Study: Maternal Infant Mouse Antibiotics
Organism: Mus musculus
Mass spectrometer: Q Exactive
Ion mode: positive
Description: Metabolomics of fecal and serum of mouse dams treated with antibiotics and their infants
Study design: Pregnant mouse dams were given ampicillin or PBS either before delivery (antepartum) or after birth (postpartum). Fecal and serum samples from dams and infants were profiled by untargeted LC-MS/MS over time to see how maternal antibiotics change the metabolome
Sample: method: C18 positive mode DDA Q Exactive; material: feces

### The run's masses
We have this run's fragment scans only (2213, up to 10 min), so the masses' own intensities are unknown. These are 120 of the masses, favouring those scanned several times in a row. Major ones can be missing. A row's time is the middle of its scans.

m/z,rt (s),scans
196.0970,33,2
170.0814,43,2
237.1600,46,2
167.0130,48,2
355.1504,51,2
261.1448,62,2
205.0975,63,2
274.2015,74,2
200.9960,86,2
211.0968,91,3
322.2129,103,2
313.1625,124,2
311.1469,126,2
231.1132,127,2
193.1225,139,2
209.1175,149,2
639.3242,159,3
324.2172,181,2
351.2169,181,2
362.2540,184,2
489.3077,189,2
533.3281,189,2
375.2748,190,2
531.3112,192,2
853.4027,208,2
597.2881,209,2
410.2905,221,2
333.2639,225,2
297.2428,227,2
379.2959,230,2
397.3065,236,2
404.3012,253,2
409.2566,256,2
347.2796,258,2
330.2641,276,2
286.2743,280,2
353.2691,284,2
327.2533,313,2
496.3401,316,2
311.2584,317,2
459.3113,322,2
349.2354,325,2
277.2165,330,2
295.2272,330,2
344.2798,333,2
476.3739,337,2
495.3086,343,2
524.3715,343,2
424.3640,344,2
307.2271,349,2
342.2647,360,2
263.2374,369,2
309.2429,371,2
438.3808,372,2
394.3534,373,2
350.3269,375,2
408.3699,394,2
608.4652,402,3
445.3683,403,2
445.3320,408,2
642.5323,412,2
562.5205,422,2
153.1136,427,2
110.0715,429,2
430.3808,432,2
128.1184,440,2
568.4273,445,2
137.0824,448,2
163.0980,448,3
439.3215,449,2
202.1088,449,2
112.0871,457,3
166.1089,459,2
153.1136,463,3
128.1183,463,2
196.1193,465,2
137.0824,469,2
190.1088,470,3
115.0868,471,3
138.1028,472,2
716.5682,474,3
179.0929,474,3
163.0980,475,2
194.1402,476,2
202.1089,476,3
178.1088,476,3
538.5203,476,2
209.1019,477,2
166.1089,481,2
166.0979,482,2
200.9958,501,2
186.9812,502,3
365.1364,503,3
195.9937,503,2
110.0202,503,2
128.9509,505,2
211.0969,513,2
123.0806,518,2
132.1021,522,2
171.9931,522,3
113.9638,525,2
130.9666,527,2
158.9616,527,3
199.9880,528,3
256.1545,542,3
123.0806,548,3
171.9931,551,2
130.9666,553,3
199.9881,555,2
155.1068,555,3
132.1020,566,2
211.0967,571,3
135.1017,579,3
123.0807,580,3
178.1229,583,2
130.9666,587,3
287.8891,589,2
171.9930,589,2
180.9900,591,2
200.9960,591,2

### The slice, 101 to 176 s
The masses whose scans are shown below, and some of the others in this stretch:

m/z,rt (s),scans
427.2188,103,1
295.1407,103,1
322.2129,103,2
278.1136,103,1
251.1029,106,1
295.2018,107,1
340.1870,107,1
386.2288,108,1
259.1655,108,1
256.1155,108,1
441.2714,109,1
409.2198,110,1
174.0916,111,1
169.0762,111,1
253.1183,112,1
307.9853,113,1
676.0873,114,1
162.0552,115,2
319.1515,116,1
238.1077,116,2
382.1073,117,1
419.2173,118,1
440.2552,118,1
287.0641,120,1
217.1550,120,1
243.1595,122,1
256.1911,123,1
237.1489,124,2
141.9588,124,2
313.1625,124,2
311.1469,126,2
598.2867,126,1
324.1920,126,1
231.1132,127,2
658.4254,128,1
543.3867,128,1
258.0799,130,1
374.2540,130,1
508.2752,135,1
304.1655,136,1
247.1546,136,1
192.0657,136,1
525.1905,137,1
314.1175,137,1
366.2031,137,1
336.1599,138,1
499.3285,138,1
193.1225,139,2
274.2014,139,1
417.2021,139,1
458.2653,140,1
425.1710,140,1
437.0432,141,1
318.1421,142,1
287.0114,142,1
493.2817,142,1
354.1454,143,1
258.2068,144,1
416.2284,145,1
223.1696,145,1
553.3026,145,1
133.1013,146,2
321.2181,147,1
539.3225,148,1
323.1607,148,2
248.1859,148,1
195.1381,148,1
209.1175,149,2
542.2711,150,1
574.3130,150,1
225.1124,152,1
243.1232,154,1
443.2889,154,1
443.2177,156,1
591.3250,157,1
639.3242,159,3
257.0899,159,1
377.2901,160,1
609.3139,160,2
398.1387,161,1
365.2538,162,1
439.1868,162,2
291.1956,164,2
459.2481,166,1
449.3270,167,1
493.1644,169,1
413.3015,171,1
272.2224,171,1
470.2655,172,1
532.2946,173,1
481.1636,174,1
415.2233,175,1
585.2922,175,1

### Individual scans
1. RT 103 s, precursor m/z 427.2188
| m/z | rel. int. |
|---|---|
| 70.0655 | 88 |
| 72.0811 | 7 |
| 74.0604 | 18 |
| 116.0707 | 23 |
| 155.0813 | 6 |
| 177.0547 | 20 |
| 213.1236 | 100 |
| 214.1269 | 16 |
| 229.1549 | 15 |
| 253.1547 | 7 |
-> C19H31N4O7+; most likely C19H30N4O7 as [M+H]+. No structure assigned. Estimated probability 0.95.
Ranked candidates for C19H30N4O7 [M+H]+:
CC(=O)NC(C)C(=O)NC(C(=O)N1CCCC1C(=O)N1CCCC1C(=O)O)C(C)O (in silico): 0.20
something else: 0.80
Assigned peaks:
70.0655 C4H8N+
72.0811 C4H10N+
74.0604 C3H8NO+
116.0707 C5H10NO2+
155.0813 C7H11N2O2+
177.0547 C10H9O3+
213.1236 C10H17N2O3+
229.1549 C11H21N2O3+
253.1547 C13H21N2O3+

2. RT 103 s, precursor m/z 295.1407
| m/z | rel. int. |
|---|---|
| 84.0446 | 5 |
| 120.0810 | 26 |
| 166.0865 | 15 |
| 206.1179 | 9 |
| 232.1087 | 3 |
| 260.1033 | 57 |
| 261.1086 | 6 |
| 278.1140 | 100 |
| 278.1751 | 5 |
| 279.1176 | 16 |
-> C13H19N4O4+; most likely C13H15N3O4 as [M+NH4]+. No structure assigned. Estimated probability 0.79.
Assigned peaks:
84.0446 C4H6NO+
120.0810 C8H10N+
166.0865 C9H12NO2+
206.1179 C12H16NO2+ (CH3N3O2 lost)
260.1033 C13H14N3O3+ (H2O + NH3 lost)
278.1140 C13H16N3O4+ (NH3 lost)

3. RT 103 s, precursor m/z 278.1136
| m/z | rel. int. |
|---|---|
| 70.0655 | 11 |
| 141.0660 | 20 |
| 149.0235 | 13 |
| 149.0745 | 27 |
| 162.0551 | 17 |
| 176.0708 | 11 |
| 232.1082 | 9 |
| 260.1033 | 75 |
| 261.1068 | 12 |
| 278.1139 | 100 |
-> Appears at about the same time as scan 2, and together they fit one molecule, C13H15N3O4, as [M+NH4]+ there and [M+H]+ here. That would make the ion C13H16N3O4+.
Assigned peaks:
70.0655 C4H8N+
141.0660 C6H9N2O2+
149.0235 C8H5O3+
162.0551 C9H8NO2+
176.0708 C10H10NO2+
232.1082 C12H14N3O2+ (CH2O2 lost)
260.1033 C13H14N3O3+ (H2O lost)
278.1139 C13H16N3O4+ precursor

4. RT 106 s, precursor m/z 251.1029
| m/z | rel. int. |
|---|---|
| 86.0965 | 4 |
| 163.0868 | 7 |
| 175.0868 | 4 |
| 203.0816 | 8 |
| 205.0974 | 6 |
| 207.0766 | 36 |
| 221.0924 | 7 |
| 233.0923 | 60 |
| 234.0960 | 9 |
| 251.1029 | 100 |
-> Ion formula C12H15N2O4+; adduct and structure open. Estimated probability 0.99.
Assigned peaks:
163.0868 C9H11N2O+ (C3H4O3 lost)
175.0868 C10H11N2O+ (C2H4O3 lost)
203.0816 C11H11N2O2+ (CH4O2 lost)
205.0974 C11H13N2O2+ (CH2O2 lost)
207.0766 C10H11N2O3+ (C2H4O lost)
221.0924 C11H13N2O3+ (CH2O lost)
233.0923 C12H13N2O3+ (H2O lost)
251.1029 C12H15N2O4+ precursor

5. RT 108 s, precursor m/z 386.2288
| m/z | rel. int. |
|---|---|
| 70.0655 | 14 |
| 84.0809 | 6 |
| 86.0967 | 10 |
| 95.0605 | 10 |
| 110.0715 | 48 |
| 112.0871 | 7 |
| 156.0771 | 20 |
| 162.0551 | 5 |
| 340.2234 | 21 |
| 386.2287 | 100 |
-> Ion formula probably C18H32N3O6+. Estimated probability 0.74.
Assigned peaks:
70.0655 C4H8N+
84.0809 C5H10N+
86.0967 C5H12N+
95.0605 C5H7N2+
110.0715 C5H8N3+
112.0871 C5H10N3+
156.0771 C6H10N3O2+
162.0551 C9H8NO2+
340.2234 C17H30N3O4+ (CH2O2 lost)
386.2287 C18H32N3O6+ precursor

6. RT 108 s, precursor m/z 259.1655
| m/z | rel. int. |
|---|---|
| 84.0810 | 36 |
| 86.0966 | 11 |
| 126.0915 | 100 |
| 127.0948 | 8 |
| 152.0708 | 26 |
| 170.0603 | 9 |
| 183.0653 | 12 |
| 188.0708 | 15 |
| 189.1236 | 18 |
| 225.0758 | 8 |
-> C12H23N2O4+; most likely C12H22N2O4 as [M+H]+. No structure assigned. Estimated probability 0.97. Likely class: Carboxylic acids and derivatives.
Ranked candidates for C12H22N2O4 [M+H]+:
CCCC(=O)NC(CCCCNC(C)=O)C(=O)O (in silico): 0.07
CCCC(=O)NCCCCC(NC(C)=O)C(=O)O (in silico): 0.05
something else: 0.88
Assigned peaks:
84.0810 C5H10N+
86.0966 C5H12N+
126.0915 C7H12NO+
189.1236 C8H17N2O3+ (C4H6O lost)

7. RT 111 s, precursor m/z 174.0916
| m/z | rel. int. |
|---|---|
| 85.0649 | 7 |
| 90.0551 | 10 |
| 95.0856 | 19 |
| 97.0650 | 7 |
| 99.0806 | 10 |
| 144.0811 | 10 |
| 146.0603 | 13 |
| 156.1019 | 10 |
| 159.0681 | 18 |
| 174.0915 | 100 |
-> Ion formula C11H12NO+; adduct and structure open.

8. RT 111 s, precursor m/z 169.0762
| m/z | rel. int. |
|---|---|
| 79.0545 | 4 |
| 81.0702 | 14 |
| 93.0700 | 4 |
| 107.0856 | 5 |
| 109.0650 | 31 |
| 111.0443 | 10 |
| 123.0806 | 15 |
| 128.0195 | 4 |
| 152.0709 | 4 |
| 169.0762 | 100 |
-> Small ions: 107.0856 C8H11+, 93.0700 C7H9+, 81.0702 C6H9+, 79.0545 C6H7+. Formula: undetermined. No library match.

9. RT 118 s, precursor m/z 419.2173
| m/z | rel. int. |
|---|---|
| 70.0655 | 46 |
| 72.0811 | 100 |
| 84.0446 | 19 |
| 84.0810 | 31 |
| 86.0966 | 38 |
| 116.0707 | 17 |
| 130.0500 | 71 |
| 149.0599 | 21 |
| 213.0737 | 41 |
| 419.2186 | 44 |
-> Small ions: 130.0500 C5H8NO3+, 116.0707 C5H10NO2+, 86.0966 C5H12N+, 84.0810 C5H10N+, 84.0446 C4H6NO+, 72.0811 C4H10N+, 70.0655 C4H8N+. Possible markers: 86.0966 (leucine or isoleucine immonium), 84.0810 (lysine or pipecolate immonium), 84.0446 (glutamate or glutamine fragment). Formula: undetermined. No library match.

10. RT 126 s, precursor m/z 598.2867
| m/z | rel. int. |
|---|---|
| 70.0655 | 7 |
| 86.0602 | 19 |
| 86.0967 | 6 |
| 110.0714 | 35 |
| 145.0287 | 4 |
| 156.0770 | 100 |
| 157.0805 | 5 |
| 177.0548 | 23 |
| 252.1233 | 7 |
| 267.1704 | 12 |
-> Small ions: 156.0770 C6H10N3O2+, 110.0714 C5H8N3+, 86.0967 C5H12N+, 86.0602 C4H8NO+, 70.0655 C4H8N+. Possible markers: 110.0714 (histidine immonium). Formula: undetermined. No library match.

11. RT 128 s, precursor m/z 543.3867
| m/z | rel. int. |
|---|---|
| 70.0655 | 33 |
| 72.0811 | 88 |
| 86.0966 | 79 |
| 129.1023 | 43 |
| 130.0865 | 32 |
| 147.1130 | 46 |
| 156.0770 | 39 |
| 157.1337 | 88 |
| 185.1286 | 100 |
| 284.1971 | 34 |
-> C26H51N6O6+; most likely C26H50N6O6 as [M+H]+. No structure assigned. Estimated probability 0.78.
Assigned peaks:
70.0655 C4H8N+
72.0811 C4H10N+
86.0966 C5H12N+
129.1023 C6H13N2O+
130.0865 C6H12NO2+
147.1130 C6H15N2O2+
156.0770 C6H10N3O2+
157.1337 C8H17N2O+
185.1286 C9H17N2O2+
284.1971 C14H26N3O3+

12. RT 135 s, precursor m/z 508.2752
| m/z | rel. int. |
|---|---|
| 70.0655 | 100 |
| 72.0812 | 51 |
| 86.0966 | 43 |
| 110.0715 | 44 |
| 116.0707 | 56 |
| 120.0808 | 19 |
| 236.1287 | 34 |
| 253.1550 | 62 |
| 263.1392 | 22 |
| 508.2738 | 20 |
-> C22H39N5NaO7+; most likely C22H39N5O7 as [M+Na]+. No structure assigned. A better scan would help confirm this. Estimated probability 0.72.
Assigned peaks:
70.0655 C4H8N+
72.0812 C4H10N+
86.0966 C5H12N+
110.0715 C5H8N3+
116.0707 C5H10NO2+
120.0808 C8H10N+
236.1287 C13H18NO3+
253.1550 C13H21N2O3+
263.1392 C14H19N2O3+
508.2738 C22H39N5NaO7+ precursor

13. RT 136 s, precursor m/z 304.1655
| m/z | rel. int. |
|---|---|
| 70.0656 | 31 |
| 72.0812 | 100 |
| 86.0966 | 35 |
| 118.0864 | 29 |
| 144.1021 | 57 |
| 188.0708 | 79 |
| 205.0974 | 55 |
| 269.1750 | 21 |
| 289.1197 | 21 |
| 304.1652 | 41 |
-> [M+H]+ of C16H21N3O3; probably Val-trp, CC(C)C(N)C(=O)NC(Cc1c[nH]c2ccccc12)C(=O)O or a near isomer. Estimated probability 0.74.
Ranked candidates for C16H21N3O3 [M+H]+:
Val-trp, CC(C)C(N)C(=O)NC(Cc1c[nH]c2ccccc12)C(=O)O: 0.34
2-(2-aminopentanoylamino)-3-(1H-indol-3-yl)propanoic acid, CCCC(N)C(=O)NC(Cc1c[nH]c2ccccc12)C(=O)O: 0.04
something else: 0.62
Assigned peaks:
70.0656 C4H8N+
72.0812 C4H10N+
86.0966 C5H12N+
118.0864 C5H12NO2+
144.1021 C7H14NO2+
188.0708 C11H10NO2+
205.0974 C11H13N2O2+ (C5H9NO lost)
304.1652 C16H22N3O3+ precursor

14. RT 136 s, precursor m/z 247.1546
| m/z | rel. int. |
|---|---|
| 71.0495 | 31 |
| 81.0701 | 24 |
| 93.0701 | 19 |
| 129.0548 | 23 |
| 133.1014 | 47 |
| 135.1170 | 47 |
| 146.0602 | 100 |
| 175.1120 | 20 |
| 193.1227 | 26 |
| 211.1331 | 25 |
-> Ion formula probably C12H23O5+. Estimated probability 0.70.
Assigned peaks:
71.0495 C4H7O+
81.0701 C6H9+
93.0701 C7H9+
129.0548 C6H9O3+
133.1014 C10H13+
135.1170 C10H15+
175.1120 C12H15O+
193.1227 C12H17O2+ (3 H2O lost)
211.1331 C12H19O3+ (2 H2O lost)

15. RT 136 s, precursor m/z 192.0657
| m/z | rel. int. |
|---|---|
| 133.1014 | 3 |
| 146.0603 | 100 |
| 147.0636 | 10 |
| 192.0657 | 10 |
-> Tentatively 5-hydroxyindole-3-acetic acid, O=C(O)Cc1c[nH]c2ccc(O)cc12 (C10H9NO3, [M+H]+). Estimated probability 0.56. Likely class: Indoles and derivatives.
Ranked candidates for C10H9NO3 [M+H]+:
5-hydroxyindole-3-acetic acid, O=C(O)Cc1c[nH]c2ccc(O)cc12: 0.56
(2-oxo-2,3-dihydro-1H-indol-3-yl)acetic acid, O=C(O)CC1C(O)=Nc2ccccc21: 0.07
something else: 0.37
Assigned peaks:
146.0603 C9H8NO+ (CH2O2 lost)
192.0657 C10H10NO3+ precursor

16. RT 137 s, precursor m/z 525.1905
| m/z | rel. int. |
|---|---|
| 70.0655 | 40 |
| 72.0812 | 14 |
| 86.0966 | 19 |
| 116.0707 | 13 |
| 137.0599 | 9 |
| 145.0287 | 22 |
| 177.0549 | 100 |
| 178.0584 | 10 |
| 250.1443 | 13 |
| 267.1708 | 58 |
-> Small ions: 137.0599 C8H9O2+, 116.0707 C5H10NO2+, 86.0966 C5H12N+, 72.0812 C4H10N+, 70.0655 C4H8N+. Possible markers: 86.0966 (leucine or isoleucine immonium), 70.0655 (proline immonium). Tentative formulas, best first: C24H33N2O9S+, score 0.46. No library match.

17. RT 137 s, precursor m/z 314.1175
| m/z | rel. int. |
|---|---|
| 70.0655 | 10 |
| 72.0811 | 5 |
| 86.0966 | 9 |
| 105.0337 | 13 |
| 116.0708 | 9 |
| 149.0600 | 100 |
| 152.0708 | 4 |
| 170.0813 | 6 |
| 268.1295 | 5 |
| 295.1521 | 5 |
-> Tentative formulas, best first: C13H20N3O4S+, score 0.59; C21H16NO2+, score 0.41. If right, neutral C13H19N3O4S, [M+H]+. If C13H20N3O4S+: assigned ions: 268.1295 C12H18N3O4+, 170.0813 C8H12NO3+, 152.0708 C8H10NO2+, 149.0600 C9H9O2+, 116.0708 C5H10NO2+, 105.0337 C7H5O+, 86.0966 C5H12N+, 72.0811 C4H10N+, 70.0655 C4H8N+. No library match.

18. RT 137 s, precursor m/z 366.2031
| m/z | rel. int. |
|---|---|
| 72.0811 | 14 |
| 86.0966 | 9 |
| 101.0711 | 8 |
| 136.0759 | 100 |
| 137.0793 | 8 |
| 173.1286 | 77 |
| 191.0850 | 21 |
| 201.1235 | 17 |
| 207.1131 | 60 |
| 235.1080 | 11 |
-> C18H28N3O5+; most likely C18H27N3O5 as [M+H]+. No structure assigned. Estimated probability 0.97.
Ranked candidates for C18H27N3O5 [M+H]+:
Ala-Tyr-Leu, CC(C)CC(NC(=O)C(Cc1ccc(O)cc1)NC(=O)C(C)N)C(=O)O: 0.05
Ala-Tyr-Ile, CCC(C)C(NC(=O)C(Cc1ccc(O)cc1)NC(=O)C(C)N)C(=O)O: 0.04
Tyr-Ala-Leu, CC(C)CC(NC(=O)C(C)NC(=O)C(N)Cc1ccc(O)cc1)C(=O)O: 0.04
something else: 0.87
Assigned peaks:
72.0811 C4H10N+
86.0966 C5H12N+
101.0711 C4H9N2O+
136.0759 C8H10NO+
173.1286 C8H17N2O2+
191.0850 C15H11+
201.1235 C9H17N2O3+
207.1131 C11H15N2O2+
235.1080 C12H15N2O3+

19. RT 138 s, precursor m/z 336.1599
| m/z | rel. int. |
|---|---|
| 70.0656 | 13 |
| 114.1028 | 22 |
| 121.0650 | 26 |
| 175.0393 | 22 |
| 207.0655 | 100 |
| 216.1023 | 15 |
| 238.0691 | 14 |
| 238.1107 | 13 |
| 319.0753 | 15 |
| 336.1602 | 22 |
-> Small ions: 121.0650 C8H9O+, 114.1028 C5H12N3+, 70.0656 C4H8N+. Formula: undetermined. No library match.

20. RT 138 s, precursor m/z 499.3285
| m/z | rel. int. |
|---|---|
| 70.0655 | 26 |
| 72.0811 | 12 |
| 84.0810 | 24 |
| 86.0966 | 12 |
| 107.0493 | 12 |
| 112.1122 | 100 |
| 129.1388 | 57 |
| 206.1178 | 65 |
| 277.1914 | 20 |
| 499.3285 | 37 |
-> Tentatively O=C(CCc1ccccc1O)NCCCNCCCCNCCCNC(=O)CCc1ccccc1O or a related isomer (C28H42N4O4, [M+H]+). Estimated probability 0.51. Likely class: Phenols.
Ranked candidates for C28H42N4O4 [M+H]+:
O=C(CCc1ccccc1O)NCCCNCCCCNCCCNC(=O)CCc1ccccc1O: 0.17
NCCCNCCCCN(CCCNC(=O)CCc1ccc(O)cc1)C(=O)CCc1ccc(O)cc1 (in silico): 0.07
O=C(CCc1ccc(O)cc1)NCCCNCCCCNCCCNC(=O)CCc1ccc(O)cc1: 0.04
something else: 0.72
Assigned peaks:
70.0655 C4H8N+
72.0811 C4H10N+
84.0810 C5H10N+
86.0966 C5H12N+
107.0493 C7H7O+
112.1122 C7H14N+
129.1388 C7H17N2+
206.1178 C12H16NO2+
277.1914 C16H25N2O2+
499.3285 C28H43N4O4+ precursor

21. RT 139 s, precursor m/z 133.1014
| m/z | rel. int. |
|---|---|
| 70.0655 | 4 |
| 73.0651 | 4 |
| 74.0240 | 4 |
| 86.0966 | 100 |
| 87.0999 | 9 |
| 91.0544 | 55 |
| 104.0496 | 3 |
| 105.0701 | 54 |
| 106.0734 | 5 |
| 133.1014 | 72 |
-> Losses from the precursor: C2H4 to 105.0701, C3H6 to 91.0544. Small ions: 105.0701 C8H9+, 91.0544 C7H7+. Possible markers: 91.0544 (benzyl or tropylium). Formula: undetermined. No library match.

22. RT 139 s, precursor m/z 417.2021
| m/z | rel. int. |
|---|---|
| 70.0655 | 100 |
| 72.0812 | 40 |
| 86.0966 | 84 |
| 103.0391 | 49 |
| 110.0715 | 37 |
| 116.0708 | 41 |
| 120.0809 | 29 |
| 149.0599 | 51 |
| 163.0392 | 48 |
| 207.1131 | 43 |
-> C22H29N2O6+; most likely C22H28N2O6 as [M+H]+. No structure assigned. A better scan would help confirm this. Estimated probability 0.89.
Ranked candidates for C22H28N2O6 [M+H]+:
O=C(CCc1ccc(O)c(O)c1)NCCCCNC(=O)CCc1ccc(O)c(O)c1 (in silico): 0.16
O=C(CCc1ccc(O)cc1O)NCCCCNC(=O)CCc1ccc(O)cc1O: 0.04
something else: 0.80
Assigned peaks:
70.0655 C4H8N+
72.0812 C4H10N+
86.0966 C5H12N+
103.0391 C4H7O3+
116.0708 C5H10NO2+
120.0809 C8H10N+
149.0599 C9H9O2+
163.0392 C9H7O3+
207.1131 C11H15N2O2+

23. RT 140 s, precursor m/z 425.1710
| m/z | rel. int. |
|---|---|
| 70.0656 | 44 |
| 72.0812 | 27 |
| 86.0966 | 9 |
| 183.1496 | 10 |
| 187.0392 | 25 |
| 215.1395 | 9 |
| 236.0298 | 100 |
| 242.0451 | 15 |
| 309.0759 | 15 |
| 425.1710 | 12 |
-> Small ions: 86.0966 C5H12N+, 72.0812 C4H10N+, 70.0656 C4H8N+. Possible markers: 70.0656 (proline immonium). Formula: undetermined. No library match.

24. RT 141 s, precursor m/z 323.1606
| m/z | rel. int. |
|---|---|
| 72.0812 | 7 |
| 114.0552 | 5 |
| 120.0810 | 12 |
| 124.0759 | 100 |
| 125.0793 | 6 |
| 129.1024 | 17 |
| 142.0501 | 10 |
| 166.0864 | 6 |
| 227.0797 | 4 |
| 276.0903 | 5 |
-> Ion formula probably C16H23N2O5+. A better scan would help confirm this. Estimated probability 0.87.
Assigned peaks:
72.0812 C4H10N+
114.0552 C5H8NO2+
120.0810 C8H10N+
124.0759 C7H10NO+
129.1024 C6H13N2O+
142.0501 C6H8NO3+
166.0864 C9H12NO2+

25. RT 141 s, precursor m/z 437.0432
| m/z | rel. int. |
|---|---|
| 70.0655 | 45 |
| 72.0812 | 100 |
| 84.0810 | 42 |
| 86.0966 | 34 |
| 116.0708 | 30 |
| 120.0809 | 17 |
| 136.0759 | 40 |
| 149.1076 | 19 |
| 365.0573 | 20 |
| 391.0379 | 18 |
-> Losses from the precursor: CH2O2 to 391.0379. Small ions: 149.1076 C9H13N2+, 136.0759 C8H10NO+, 120.0809 C8H10N+, 116.0708 C5H10NO2+, 86.0966 C5H12N+, 84.0810 C5H10N+, 72.0812 C4H10N+, 70.0655 C4H8N+. Possible markers: 136.0759 (tyrosine immonium), 120.0809 (phenylalanine immonium), 86.0966 (leucine or isoleucine immonium). Tentative formulas, best first: C12H13N4O14+, score 0.22. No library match.

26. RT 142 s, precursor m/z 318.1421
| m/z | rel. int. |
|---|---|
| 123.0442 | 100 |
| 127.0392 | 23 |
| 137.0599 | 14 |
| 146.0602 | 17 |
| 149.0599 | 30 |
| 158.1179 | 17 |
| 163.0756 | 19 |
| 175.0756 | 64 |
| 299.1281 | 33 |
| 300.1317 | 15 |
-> Ion formula probably C18H21O5+. The selected precursor is its M+1 isotope peak. Estimated probability 0.89.

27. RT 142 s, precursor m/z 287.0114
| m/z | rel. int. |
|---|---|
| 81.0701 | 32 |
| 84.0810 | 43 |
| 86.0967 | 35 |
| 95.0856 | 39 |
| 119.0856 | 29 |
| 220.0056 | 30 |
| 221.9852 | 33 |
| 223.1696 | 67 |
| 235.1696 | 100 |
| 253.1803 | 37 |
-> Small ions: 86.0967 C5H12N+, 84.0810 C5H10N+, 81.0701 C6H9+. Possible markers: 86.0967 (leucine or isoleucine immonium), 84.0810 (lysine or pipecolate immonium). Formula: undetermined. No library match.

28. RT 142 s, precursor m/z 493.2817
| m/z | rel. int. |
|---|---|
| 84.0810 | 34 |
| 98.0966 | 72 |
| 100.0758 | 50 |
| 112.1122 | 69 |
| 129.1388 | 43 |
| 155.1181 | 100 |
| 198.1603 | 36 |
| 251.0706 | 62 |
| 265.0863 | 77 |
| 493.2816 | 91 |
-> Tentatively O=C1C2c3cc(ccc3OC2c2ccc(O)cc2)C2CC(O)=NCCCN1CCCCNCCCN2 or a related isomer (C28H36N4O4, [M+H]+). Estimated probability 0.51.
Ranked candidates for C28H36N4O4 [M+H]+:
O=C1C2c3cc(ccc3OC2c2ccc(O)cc2)C2CC(O)=NCCCN1CCCCNCCCN2: 0.37
O=C1CC2NCCCNCCCCN(CCCN1)C(=O)C=Cc1ccc(O)c(c1)Oc1ccc2cc1: 0.06
O=C1CC2NCCCCNCCCN(CCCN1)C(=O)C1c3cc2ccc3OC1c1ccc(O)cc1: 0.04
O=C1CC2NCCCNCCCCN(CCCN1)C(=O)C1c3c(cccc32)OC1c1ccc(O)cc1: 0.04
something else: 0.49
Assigned peaks:
84.0810 C5H10N+
98.0966 C6H12N+
100.0758 C5H10NO+
112.1122 C7H14N+
129.1388 C7H17N2+
155.1181 C8H15N2O+
198.1603 C10H20N3O+
251.0706 C16H11O3+
265.0863 C17H13O3+
493.2816 C28H37N4O4+ precursor

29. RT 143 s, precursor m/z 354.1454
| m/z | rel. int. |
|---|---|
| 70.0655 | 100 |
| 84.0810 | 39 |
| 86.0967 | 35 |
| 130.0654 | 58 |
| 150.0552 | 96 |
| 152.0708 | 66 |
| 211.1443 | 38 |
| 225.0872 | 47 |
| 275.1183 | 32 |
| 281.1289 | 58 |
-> C19H20N3O4+; most likely C19H19N3O4 as [M+H]+. No structure assigned. A better scan would help confirm this. Estimated probability 0.82.
Ranked candidates for C19H19N3O4 [M+H]+:
Cc1ncc(CO)c(C2NC(C(=O)O)Cc3c2[nH]c2ccccc32)c1O: 0.37
Cc1ncc(CO)c(C=NC(Cc2c[nH]c3ccccc23)C(=O)O)c1O: 0.07
O=C(O)C1=CC(=CC=NC(Cc2c[nH]c3ccccc23)C(=O)O)CCN1: 0.03
something else: 0.53
Assigned peaks:
70.0655 C4H8N+
84.0810 C5H10N+
86.0967 C5H12N+
130.0654 C9H8N+
150.0552 C8H8NO2+
152.0708 C8H10NO2+
225.0872 C10H13N2O4+
275.1183 C18H15N2O+ (CH5NO3 lost)
281.1289 C17H17N2O2+ (C2H3NO2 lost)

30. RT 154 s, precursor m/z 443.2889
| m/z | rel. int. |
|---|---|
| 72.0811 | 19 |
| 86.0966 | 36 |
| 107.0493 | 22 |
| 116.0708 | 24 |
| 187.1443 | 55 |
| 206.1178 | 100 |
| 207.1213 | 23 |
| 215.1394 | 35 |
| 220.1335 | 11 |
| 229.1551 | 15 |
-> C21H39N4O6+; most likely C21H38N4O6 as [M+H]+. No structure assigned. Estimated probability 0.80.
Assigned peaks:
72.0811 C4H10N+
86.0966 C5H12N+
107.0493 C7H7O+
116.0708 C5H10NO2+
187.1443 C9H19N2O2+
206.1178 C12H16NO2+
215.1394 C10H19N2O3+
220.1335 C13H18NO2+
229.1551 C11H21N2O3+

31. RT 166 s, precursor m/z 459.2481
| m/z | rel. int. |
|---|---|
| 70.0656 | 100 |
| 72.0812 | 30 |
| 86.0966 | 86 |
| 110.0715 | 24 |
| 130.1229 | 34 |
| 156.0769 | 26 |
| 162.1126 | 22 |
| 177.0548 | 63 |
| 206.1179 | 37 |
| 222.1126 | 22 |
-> Small ions: 162.1126 C7H16NO3+, 156.0769 C6H10N3O2+, 130.1229 C7H16NO+, 110.0715 C5H8N3+, 86.0966 C5H12N+, 72.0812 C4H10N+, 70.0656 C4H8N+. Possible markers: 110.0715 (histidine immonium), 86.0966 (leucine or isoleucine immonium), 70.0656 (proline immonium). Formula: undetermined. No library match.

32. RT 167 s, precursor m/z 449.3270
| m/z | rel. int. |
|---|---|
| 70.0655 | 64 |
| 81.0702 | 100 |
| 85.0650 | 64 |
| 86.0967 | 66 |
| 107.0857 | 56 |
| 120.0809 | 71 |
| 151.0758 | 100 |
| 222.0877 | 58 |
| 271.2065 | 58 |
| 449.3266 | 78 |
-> Small ions: 151.0758 C9H11O2+, 120.0809 C8H10N+, 107.0857 C8H11+, 86.0967 C5H12N+, 85.0650 C5H9O+, 81.0702 C6H9+, 70.0655 C4H8N+. Possible markers: 120.0809 (phenylalanine immonium), 86.0967 (leucine or isoleucine immonium), 70.0655 (proline immonium). Formula: undetermined. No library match.

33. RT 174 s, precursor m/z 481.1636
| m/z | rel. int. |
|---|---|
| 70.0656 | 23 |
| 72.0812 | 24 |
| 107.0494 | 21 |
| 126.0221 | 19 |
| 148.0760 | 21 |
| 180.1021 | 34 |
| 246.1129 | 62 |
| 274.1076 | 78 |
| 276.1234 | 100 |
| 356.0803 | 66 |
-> Small ions: 107.0494 C7H7O+, 72.0812 C4H10N+, 70.0656 C4H8N+. Possible markers: 70.0656 (proline immonium). Formula: undetermined. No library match.

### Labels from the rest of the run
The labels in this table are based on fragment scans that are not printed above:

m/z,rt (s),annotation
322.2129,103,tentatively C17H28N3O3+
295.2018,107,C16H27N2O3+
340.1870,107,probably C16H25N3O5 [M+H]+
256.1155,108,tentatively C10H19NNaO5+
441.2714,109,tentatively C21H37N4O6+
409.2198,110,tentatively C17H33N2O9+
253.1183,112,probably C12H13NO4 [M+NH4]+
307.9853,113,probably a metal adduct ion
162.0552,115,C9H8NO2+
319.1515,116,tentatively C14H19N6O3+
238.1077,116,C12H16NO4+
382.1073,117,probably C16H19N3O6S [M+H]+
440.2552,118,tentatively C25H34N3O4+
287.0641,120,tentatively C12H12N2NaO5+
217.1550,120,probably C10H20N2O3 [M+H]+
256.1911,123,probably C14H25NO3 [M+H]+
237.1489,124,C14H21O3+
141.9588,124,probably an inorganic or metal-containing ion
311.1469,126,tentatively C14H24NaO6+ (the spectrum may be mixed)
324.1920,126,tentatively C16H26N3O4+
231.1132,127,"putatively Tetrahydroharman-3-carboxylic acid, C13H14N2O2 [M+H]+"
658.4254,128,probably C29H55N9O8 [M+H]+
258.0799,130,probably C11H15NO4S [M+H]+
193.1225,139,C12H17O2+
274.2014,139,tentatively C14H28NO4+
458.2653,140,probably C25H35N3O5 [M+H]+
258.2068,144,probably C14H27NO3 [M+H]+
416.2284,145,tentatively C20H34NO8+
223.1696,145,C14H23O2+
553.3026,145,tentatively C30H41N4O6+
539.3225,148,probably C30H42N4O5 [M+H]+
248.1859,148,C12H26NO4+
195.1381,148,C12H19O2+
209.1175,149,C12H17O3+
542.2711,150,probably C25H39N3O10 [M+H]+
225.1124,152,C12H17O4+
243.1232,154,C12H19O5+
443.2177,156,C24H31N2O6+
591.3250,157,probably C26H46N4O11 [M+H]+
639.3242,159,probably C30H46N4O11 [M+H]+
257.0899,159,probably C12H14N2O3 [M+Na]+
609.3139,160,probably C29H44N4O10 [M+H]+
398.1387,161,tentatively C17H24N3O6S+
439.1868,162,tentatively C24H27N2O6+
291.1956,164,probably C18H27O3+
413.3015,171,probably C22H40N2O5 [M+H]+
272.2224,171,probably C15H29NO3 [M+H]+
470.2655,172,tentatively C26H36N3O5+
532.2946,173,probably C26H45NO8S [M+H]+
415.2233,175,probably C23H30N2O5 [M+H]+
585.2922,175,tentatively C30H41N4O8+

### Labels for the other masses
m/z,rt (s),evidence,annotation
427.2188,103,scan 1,probably C19H30N4O7 [M+H]+
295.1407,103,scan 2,probably C13H15N3O4 [M+NH4]+
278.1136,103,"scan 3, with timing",probably [M+H]+ of the molecule that gives 295.1407 (C13H15N3O4)
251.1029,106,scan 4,C12H15N2O4+
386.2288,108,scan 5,tentatively C18H32N3O6+
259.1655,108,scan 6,probably C12H22N2O4 [M+H]+
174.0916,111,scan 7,probably C11H12NO+
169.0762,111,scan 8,no label
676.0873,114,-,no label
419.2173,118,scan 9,no label
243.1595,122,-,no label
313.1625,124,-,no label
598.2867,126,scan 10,no label
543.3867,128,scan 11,probably C26H50N6O6 [M+H]+
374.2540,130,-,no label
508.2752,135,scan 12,probably C22H39N5O7 [M+Na]+
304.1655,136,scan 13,"likely Val-trp or an isomer, C16H21N3O3 [M+H]+"
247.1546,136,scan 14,tentatively C12H23O5+
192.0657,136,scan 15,"tentatively 5-hydroxyindole-3-acetic acid, C10H9NO3 [M+H]+"
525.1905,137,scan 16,no label
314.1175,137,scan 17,no label
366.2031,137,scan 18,probably C18H27N3O5 [M+H]+
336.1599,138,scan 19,no label
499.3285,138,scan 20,"tentatively O=C(CCc1ccccc1O)NCCCNCCCCNCCCNC(=O)CCc1ccccc1O or an isomer, C28H42N4O4 [M+H]+"
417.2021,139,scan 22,probably C22H28N2O6 [M+H]+
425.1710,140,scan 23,no label
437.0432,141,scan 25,no label
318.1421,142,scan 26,perhaps an isotope peak of C18H21O5+
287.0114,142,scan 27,no label
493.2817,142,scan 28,"tentatively O=C1C2c3cc(ccc3OC2c2ccc(O)cc2)C2CC(O)=NCCCN1CCCCNCCCN2 or an isomer, C28H36N4O4 [M+H]+"
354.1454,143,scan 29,probably C19H19N3O4 [M+H]+
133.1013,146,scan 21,no label
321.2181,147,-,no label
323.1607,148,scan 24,tentatively C16H23N2O5+
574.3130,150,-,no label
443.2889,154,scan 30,probably C21H38N4O6 [M+H]+
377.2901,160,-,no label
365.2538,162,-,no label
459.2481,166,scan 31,no label
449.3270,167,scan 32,no label
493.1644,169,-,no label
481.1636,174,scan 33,no label

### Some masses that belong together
- At 103 s, 2 masses probably come from one molecule, C13H15N3O4: 295.1407 [M+NH4]+ and 278.1136 [M+H]+.